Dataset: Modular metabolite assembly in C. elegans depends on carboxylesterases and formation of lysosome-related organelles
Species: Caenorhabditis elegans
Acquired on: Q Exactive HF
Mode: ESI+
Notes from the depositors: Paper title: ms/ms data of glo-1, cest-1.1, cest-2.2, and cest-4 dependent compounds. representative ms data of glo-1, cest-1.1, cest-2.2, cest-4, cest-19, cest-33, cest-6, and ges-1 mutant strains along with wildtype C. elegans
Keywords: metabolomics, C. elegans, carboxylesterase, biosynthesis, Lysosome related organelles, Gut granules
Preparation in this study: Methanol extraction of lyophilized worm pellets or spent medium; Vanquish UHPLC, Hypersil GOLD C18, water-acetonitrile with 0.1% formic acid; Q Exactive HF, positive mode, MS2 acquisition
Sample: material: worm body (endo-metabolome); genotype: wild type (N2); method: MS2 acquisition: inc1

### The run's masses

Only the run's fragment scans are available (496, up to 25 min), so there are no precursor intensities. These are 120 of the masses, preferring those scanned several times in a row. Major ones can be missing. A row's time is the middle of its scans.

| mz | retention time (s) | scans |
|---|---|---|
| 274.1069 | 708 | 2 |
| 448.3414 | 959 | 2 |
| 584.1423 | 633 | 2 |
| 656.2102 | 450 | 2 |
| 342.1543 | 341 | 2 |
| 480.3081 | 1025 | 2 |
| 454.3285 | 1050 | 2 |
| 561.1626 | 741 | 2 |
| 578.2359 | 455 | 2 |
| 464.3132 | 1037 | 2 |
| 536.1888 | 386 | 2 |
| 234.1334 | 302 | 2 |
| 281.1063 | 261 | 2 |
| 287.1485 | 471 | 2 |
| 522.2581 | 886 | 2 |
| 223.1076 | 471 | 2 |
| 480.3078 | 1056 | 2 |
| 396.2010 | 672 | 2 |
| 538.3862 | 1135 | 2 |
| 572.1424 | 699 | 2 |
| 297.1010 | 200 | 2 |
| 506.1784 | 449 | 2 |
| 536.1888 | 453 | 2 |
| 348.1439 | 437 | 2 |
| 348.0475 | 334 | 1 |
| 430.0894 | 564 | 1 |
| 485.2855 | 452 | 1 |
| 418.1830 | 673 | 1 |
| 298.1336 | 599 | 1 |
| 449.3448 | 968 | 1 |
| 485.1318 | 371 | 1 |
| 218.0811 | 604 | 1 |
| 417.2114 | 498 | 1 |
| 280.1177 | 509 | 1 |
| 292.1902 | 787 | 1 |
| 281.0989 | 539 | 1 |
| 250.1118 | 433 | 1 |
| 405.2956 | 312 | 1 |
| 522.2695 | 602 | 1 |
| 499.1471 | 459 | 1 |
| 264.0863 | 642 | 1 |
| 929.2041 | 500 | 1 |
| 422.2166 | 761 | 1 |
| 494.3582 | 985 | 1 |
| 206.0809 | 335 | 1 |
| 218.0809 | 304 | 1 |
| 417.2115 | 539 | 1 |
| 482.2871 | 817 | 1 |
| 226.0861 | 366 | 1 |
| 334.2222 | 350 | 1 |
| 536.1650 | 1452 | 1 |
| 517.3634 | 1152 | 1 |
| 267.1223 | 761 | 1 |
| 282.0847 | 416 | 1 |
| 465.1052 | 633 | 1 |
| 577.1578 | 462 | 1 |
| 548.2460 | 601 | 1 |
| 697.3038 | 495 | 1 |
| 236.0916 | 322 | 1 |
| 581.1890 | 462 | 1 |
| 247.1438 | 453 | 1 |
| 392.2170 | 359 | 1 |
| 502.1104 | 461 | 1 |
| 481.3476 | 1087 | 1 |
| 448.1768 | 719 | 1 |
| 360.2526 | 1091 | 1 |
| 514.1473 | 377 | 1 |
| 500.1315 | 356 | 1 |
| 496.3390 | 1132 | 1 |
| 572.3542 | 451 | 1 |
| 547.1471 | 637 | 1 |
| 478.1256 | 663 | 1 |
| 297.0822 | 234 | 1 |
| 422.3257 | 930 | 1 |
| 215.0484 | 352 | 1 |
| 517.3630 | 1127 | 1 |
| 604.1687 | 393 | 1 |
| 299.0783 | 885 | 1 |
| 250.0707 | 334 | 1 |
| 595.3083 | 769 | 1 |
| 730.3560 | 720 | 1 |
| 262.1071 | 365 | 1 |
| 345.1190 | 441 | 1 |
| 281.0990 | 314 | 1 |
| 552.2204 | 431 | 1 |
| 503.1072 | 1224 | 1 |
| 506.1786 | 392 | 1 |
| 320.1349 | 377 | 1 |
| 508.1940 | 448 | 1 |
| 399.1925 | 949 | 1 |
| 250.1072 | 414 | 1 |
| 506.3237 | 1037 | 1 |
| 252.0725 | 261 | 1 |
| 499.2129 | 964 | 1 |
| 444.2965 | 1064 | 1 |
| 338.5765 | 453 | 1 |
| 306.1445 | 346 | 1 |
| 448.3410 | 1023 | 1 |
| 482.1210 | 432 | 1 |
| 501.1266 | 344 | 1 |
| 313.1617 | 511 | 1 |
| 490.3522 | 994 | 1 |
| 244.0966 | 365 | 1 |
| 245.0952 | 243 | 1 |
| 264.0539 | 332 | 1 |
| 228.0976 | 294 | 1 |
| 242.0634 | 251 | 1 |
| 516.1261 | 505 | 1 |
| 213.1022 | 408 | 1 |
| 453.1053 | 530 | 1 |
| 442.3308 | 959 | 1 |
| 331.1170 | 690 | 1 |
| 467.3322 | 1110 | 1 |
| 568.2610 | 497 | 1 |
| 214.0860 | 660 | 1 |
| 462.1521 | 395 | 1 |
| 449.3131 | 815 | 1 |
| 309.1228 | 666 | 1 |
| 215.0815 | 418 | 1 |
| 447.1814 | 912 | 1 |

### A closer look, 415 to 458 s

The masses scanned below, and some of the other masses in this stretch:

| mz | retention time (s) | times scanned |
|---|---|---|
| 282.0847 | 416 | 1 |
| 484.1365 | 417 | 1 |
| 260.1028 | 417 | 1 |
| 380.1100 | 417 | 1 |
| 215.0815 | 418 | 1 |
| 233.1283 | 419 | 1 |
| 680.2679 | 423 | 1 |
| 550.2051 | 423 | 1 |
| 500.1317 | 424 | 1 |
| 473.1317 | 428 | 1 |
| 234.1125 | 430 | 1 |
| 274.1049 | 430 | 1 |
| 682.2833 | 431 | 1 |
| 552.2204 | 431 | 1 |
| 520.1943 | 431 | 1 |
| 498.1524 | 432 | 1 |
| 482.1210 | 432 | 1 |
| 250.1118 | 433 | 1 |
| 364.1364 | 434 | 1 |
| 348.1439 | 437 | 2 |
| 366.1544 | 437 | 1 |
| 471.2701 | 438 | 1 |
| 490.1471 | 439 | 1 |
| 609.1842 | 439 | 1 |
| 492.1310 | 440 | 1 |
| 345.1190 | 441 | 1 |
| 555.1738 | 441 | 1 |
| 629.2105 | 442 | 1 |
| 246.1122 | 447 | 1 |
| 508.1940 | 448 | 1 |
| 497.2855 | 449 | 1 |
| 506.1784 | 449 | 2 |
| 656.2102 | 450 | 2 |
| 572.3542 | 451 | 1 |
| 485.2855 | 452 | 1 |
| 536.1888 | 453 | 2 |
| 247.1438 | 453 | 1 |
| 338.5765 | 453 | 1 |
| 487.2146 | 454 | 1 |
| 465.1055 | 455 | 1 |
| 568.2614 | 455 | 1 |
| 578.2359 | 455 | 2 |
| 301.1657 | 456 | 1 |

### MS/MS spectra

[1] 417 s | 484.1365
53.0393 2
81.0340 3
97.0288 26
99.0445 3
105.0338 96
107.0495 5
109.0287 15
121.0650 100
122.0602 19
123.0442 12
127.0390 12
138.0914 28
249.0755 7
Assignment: By mass alone: 123.0442 C7H7O2+, 122.0602 C7H8NO+, 121.0650 C8H9O+, 109.0287 C6H5O2+, 107.0495 C7H7O+, 97.0288 C5H5O2+. Formula candidates: C26H23NNaO7+, score 0.33.

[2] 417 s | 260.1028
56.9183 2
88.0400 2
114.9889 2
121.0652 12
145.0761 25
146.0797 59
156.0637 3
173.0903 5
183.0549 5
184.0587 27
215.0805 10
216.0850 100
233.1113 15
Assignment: By mass alone: 145.0761 C9H9N2+, 121.0652 C8H9O+.

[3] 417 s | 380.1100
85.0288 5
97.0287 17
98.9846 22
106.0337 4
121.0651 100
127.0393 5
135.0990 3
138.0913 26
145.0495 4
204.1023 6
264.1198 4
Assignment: Likely formula C14H22NO9P ([M+H]+, ion C14H23NO9P+). (p = 0.88).
Assigned peaks: m/z 204.1023 C12H14NO2+ | m/z 145.0495 C6H9O4+ | m/z 138.0913 C8H12NO+ | m/z 127.0393 C6H7O3+ | m/z 121.0651 C8H9O+ | m/z 98.9846 H4O4P+ | m/z 97.0287 C5H5O2+ | m/z 85.0288 C4H5O2+
Chance of each structure for C14H22NO9P [M+H]+: 0.24 NCCc1ccc(OC2OC(CO)C(O)C(OP(=O)(O)O)C2O)cc1 | 0.05 NCCc1ccc(OC2OC(COP(=O)(O)O)C(O)C(O)C2O)cc1 (in silico) | 0.71 not listed

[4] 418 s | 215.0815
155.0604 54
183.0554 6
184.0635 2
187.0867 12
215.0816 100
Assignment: Likely formula C12H10N2O2 ([M+H]+, ion C12H11N2O2+). (p = 0.73).
Assigned peaks: m/z 215.0816 C12H11N2O2+ (precursor) | m/z 187.0867 C11H11N2O+ (CO lost) | m/z 183.0554 C11H7N2O+ (CH4O lost) | m/z 155.0604 C10H7N2+ (C2H4O2 lost)

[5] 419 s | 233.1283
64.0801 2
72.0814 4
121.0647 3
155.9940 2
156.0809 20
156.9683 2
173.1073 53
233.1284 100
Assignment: Likely formula C13H16N2O2 ([M+H]+, ion C13H17N2O2+). (p = 0.93).
Assigned peaks: m/z 233.1284 C13H17N2O2+ (precursor) | m/z 173.1073 C11H13N2+ (C2H4O2 lost) | m/z 156.0809 C11H10N+ (C2H7NO2 lost) | m/z 121.0647 C8H9O+ | m/z 72.0814 C4H10N+

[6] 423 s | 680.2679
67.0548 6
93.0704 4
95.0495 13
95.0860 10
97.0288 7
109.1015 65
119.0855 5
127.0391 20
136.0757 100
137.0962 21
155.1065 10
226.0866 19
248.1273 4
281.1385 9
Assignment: By mass alone: 127.0391 C6H7O3+, 109.1015 C8H13+, 97.0288 C5H5O2+, 95.0860 C7H11+, 95.0495 C6H7O+, 67.0548 C5H7+.

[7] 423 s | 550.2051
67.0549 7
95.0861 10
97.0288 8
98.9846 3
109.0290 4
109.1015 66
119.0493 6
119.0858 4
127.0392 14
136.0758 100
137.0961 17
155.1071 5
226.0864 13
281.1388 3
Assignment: By mass alone: 127.0392 C6H7O3+, 109.1015 C8H13+, 97.0288 C5H5O2+, 95.0861 C7H11+, 67.0549 C5H7+. Formula candidates: C23H37NO12P+, score 0.45; C28H33NNaO9+, score 0.14.

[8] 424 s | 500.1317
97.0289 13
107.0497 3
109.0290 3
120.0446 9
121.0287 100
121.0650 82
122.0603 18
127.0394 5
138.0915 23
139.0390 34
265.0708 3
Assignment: Formula candidates: C21H27NO11P+, score 0.52; C26H23NNaO8+, score 0.30. Under C21H27NO11P+: peaks explained: 139.0390 C7H7O3+, 138.0915 C8H12NO+, 127.0394 C6H7O3+, 122.0603 C7H8NO+, 121.0650 C8H9O+, 121.0287 C7H5O2+, 120.0446 C7H6NO+, 97.0289 C5H5O2+.

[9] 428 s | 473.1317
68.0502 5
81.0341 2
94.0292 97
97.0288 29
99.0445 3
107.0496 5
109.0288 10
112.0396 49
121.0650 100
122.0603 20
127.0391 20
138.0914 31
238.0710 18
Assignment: By mass alone: 127.0391 C6H7O3+, 122.0603 C7H8NO+, 121.0650 C8H9O+, 112.0396 C5H6NO2+, 109.0288 C6H5O2+, 97.0288 C5H5O2+, 94.0292 C5H4NO+.

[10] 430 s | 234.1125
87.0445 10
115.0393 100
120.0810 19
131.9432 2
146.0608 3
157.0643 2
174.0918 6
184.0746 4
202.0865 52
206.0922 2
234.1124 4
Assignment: The ion is C13H16NO3+. (p = 0.99).
Assigned peaks: m/z 234.1124 C13H16NO3+ (precursor) | m/z 202.0865 C12H12NO2+ (CH4O lost) | m/z 174.0918 C11H12NO+ (C2H4O2 lost) | m/z 120.0810 C8H10N+ | m/z 115.0393 C5H7O3+ | m/z 87.0445 C4H7O2+
Chance of each structure for C13H15NO3 [M+H]+: 0.18 methyl 4-(2,3-dihydroindol-1-yl)-4-oxobutanoate, COC(=O)CCC(=O)N1CCc2ccccc21 | 0.06 COC(=O)CCC(=O)NC=Cc1ccccc1 (in silico) | 0.76 not listed

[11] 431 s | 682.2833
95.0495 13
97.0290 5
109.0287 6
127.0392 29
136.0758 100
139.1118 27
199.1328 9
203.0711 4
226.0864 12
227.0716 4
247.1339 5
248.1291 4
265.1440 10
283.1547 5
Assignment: By mass alone: 127.0392 C6H7O3+, 109.0287 C6H5O2+, 97.0290 C5H5O2+, 95.0495 C6H7O+.

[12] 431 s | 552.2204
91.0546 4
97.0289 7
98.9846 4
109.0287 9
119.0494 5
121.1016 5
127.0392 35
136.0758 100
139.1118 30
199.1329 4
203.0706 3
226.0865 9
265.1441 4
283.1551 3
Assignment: By mass alone: 127.0392 C6H7O3+, 109.0287 C6H5O2+, 97.0289 C5H5O2+. Formula candidates: C23H39NO12P+, score 0.49; C28H35NNaO9+, score 0.14.

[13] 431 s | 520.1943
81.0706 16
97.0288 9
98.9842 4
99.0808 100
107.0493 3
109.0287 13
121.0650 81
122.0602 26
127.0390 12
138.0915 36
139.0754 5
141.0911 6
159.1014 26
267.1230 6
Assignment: By mass alone: 122.0602 C7H8NO+, 121.0650 C8H9O+, 109.0287 C6H5O2+, 99.0808 C6H11O+, 97.0288 C5H5O2+, 81.0706 C6H9+.

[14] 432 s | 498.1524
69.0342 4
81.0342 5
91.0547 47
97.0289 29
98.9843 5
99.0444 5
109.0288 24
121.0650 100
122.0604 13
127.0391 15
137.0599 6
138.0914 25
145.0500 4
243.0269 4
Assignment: By mass alone: 127.0391 C6H7O3+, 122.0604 C7H8NO+, 121.0650 C8H9O+, 109.0288 C6H5O2+, 99.0444 C5H7O2+, 97.0289 C5H5O2+, 91.0547 C7H7+. Commonly read as 91.0547 (benzyl or tropylium), though other structures fit. Formula candidates: C22H29NO10P+, score 0.28; C27H25NNaO7+, score 0.11.

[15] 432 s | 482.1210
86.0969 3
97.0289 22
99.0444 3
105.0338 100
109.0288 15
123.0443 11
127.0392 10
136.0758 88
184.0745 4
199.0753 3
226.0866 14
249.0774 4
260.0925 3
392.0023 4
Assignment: Formula candidates: C21H25NO10P+, score 0.81; C26H21NNaO7+, score 0.14. Under C21H25NO10P+: peaks explained: 226.0866 C14H12NO2+, 184.0745 C5H15NO4P+, 136.0758 C8H10NO+, 127.0392 C6H7O3+, 123.0443 C7H7O2+, 109.0288 C6H5O2+, 105.0338 C7H5O+, 97.0289 C5H5O2+.

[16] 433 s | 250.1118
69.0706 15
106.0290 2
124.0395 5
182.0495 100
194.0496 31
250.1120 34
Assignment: Likely formula C11H15N5S ([M+H]+, ion C11H16N5S+). (p = 0.99).
Assigned peaks: m/z 250.1120 C11H16N5S+ (precursor) | m/z 194.0496 C7H8N5S+ (C4H8 lost) | m/z 182.0495 C6H8N5S+ (C5H8 lost) | m/z 69.0706 C5H9+
Chance of each structure for C11H15N5S [M+H]+: 0.37 N-(3-methylbut-2-enyl)-2-methylsulfanyl-7H-purin-6-amine, CSc1nc(NCC=C(C)C)c2[nH]cnc2n1 | 0.63 not listed

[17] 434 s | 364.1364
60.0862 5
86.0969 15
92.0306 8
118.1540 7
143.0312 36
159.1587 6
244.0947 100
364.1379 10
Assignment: Tentative composition C16H23NNaO7+. (p = 0.51).
Assigned peaks: m/z 364.1379 C16H23NNaO7+ (precursor) | m/z 244.0947 C12H15NNaO3+ | m/z 143.0312 C4H8NaO4+ | m/z 86.0969 C5H12N+

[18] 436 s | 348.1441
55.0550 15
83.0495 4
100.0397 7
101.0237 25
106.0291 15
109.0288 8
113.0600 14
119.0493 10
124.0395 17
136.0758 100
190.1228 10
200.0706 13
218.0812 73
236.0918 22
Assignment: Tentative composition C18H22NO6+. (p = 0.87).
Assigned peaks: m/z 236.0918 C12H14NO4+ | m/z 218.0812 C12H12NO3+ | m/z 200.0706 C12H10NO2+ | m/z 190.1228 C12H16NO+ | m/z 136.0758 C8H10NO+ | m/z 124.0395 C6H6NO2+ | m/z 119.0493 C8H7O+ | m/z 113.0600 C6H9O2+ | m/z 109.0288 C6H5O2+ | m/z 106.0291 C6H4NO+ | m/z 101.0237 C4H5O3+ | m/z 100.0397 C4H6NO2+ | m/z 55.0550 C4H7+

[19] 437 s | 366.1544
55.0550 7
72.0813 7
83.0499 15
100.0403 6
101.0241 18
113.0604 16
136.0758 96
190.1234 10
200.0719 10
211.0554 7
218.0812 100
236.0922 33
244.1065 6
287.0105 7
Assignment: The ion is C18H24NO7+. (p = 0.97).
Assigned peaks: m/z 236.0922 C12H14NO4+ | m/z 218.0812 C12H12NO3+ | m/z 200.0719 C12H10NO2+ | m/z 190.1234 C12H16NO+ | m/z 136.0758 C8H10NO+ | m/z 113.0604 C6H9O2+ | m/z 101.0241 C4H5O3+ | m/z 100.0403 C4H6NO2+ | m/z 83.0499 C5H7O+ | m/z 72.0813 C4H10N+ | m/z 55.0550 C4H7+

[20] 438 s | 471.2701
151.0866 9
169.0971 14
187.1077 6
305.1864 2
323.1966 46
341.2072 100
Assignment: Tentative composition C23H39N2O8+. (p = 0.66).
Assigned peaks: m/z 341.2072 C17H29N2O5+ | m/z 323.1966 C17H27N2O4+ | m/z 187.1077 C8H15N2O3+ | m/z 169.0971 C8H13N2O2+ | m/z 151.0866 C8H11N2O+

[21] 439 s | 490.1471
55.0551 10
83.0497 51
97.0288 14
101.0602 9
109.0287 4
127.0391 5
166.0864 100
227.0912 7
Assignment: By mass alone: 101.0602 C5H9O2+, 97.0288 C5H5O2+, 83.0497 C5H7O+, 55.0551 C4H7+.

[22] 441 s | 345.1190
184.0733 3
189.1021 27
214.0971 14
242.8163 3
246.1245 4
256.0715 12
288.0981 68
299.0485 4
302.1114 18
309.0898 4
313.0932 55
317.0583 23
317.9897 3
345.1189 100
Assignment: Likely formula C16H16N4O5 ([M+H]+, ion C16H17N4O5+). (p = 0.77).
Assigned peaks: m/z 345.1189 C16H17N4O5+ (precursor) | m/z 313.0932 C15H13N4O4+ (CH4O lost) | m/z 288.0981 C14H14N3O4+ (C2H3NO lost) | m/z 246.1245 C13H16N3O2+ (C3HNO3 lost) | m/z 189.1021 C11H13N2O+
Chance of each structure for C16H16N4O5 [M+H]+: 0.16 methyl 4-(1,3,7-trimethyl-2,6-dioxopurin-8-yl)oxybenzoate, COC(=O)c1ccc(Oc2nc3c(c(=O)n(C)c(=O)n3C)n2C)cc1 | 0.84 not listed

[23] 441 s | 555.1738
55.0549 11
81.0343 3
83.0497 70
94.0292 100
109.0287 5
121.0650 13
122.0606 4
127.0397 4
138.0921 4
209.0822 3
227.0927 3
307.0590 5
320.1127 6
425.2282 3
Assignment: Tentative composition C24H32N2O11P+. (p = 0.51).
Assigned peaks: m/z 320.1127 C9H23NO9P+ | m/z 307.0590 C11H16O8P+ | m/z 138.0921 C8H12NO+ | m/z 127.0397 C6H7O3+ | m/z 121.0650 C8H9O+ | m/z 109.0287 C6H5O2+ | m/z 94.0292 C5H4NO+ | m/z 83.0497 C5H7O+ | m/z 55.0549 C4H7+

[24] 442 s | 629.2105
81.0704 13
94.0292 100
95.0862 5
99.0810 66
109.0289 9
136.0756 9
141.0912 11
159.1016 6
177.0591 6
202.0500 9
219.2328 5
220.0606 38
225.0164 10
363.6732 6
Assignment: By mass alone: 141.0912 C8H13O2+, 109.0289 C6H5O2+, 99.0810 C6H11O+, 95.0862 C7H11+, 94.0292 C5H4NO+, 81.0704 C6H9+.

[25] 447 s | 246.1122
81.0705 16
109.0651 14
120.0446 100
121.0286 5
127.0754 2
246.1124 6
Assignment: The ion is C14H16NO3+. (p = 0.99).
Assigned peaks: m/z 246.1124 C14H16NO3+ (precursor) | m/z 121.0286 C7H5O2+ | m/z 120.0446 C7H6NO+ | m/z 109.0651 C7H9O+ | m/z 81.0705 C6H9+

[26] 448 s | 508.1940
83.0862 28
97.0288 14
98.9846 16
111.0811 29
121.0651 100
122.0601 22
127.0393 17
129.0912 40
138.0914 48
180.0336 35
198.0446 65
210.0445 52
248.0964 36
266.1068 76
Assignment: By mass alone: 129.0912 C7H13O2+, 127.0393 C6H7O3+, 121.0651 C8H9O+, 111.0811 C7H11O+, 97.0288 C5H5O2+, 83.0862 C6H11+. Formula candidates: C21H35NO11P+, score 0.33.

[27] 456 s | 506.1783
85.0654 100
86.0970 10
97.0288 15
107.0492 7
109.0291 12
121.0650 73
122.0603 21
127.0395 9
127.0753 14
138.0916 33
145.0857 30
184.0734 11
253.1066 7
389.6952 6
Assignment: By mass alone: 138.0916 C8H12NO+, 127.0395 C6H7O3+, 122.0603 C7H8NO+, 121.0650 C8H9O+, 109.0291 C6H5O2+, 97.0288 C5H5O2+, 86.0970 C5H12N+, 85.0654 C5H9O+.

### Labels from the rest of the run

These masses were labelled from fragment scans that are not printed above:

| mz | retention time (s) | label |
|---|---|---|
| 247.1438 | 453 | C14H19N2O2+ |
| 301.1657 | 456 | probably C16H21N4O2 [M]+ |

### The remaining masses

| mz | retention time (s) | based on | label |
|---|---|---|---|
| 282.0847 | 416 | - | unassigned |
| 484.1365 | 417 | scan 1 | unassigned |
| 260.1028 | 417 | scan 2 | unassigned |
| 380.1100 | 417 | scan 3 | probably C14H22NO9P [M+H]+ |
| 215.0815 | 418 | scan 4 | probably C12H10N2O2 [M+H]+ |
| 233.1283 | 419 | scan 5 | probably C13H16N2O2 [M+H]+ |
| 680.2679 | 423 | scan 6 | unassigned |
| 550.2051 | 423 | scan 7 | unassigned |
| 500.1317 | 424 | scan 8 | unassigned |
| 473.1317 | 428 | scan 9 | unassigned |
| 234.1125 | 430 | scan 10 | C13H16NO3+ |
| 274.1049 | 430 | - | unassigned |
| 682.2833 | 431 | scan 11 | unassigned |
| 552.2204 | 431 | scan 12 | unassigned |
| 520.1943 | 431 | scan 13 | unassigned |
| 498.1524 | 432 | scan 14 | unassigned |
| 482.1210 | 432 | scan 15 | unassigned |
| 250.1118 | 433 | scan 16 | probably C11H15N5S [M+H]+ |
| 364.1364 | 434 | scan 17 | tentatively C16H23NNaO7+ |
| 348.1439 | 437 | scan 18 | tentatively C18H22NO6+ |
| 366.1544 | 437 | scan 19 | C18H24NO7+ |
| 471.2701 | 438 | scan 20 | tentatively C23H39N2O8+ |
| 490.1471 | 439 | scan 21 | unassigned |
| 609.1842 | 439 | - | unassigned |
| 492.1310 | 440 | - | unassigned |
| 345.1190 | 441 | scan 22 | probably C16H16N4O5 [M+H]+ |
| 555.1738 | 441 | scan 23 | tentatively C24H32N2O11P+ |
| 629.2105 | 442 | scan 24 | unassigned |
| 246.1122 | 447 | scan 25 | C14H16NO3+ |
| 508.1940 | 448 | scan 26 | unassigned |
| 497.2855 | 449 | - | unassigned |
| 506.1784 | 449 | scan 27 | unassigned |
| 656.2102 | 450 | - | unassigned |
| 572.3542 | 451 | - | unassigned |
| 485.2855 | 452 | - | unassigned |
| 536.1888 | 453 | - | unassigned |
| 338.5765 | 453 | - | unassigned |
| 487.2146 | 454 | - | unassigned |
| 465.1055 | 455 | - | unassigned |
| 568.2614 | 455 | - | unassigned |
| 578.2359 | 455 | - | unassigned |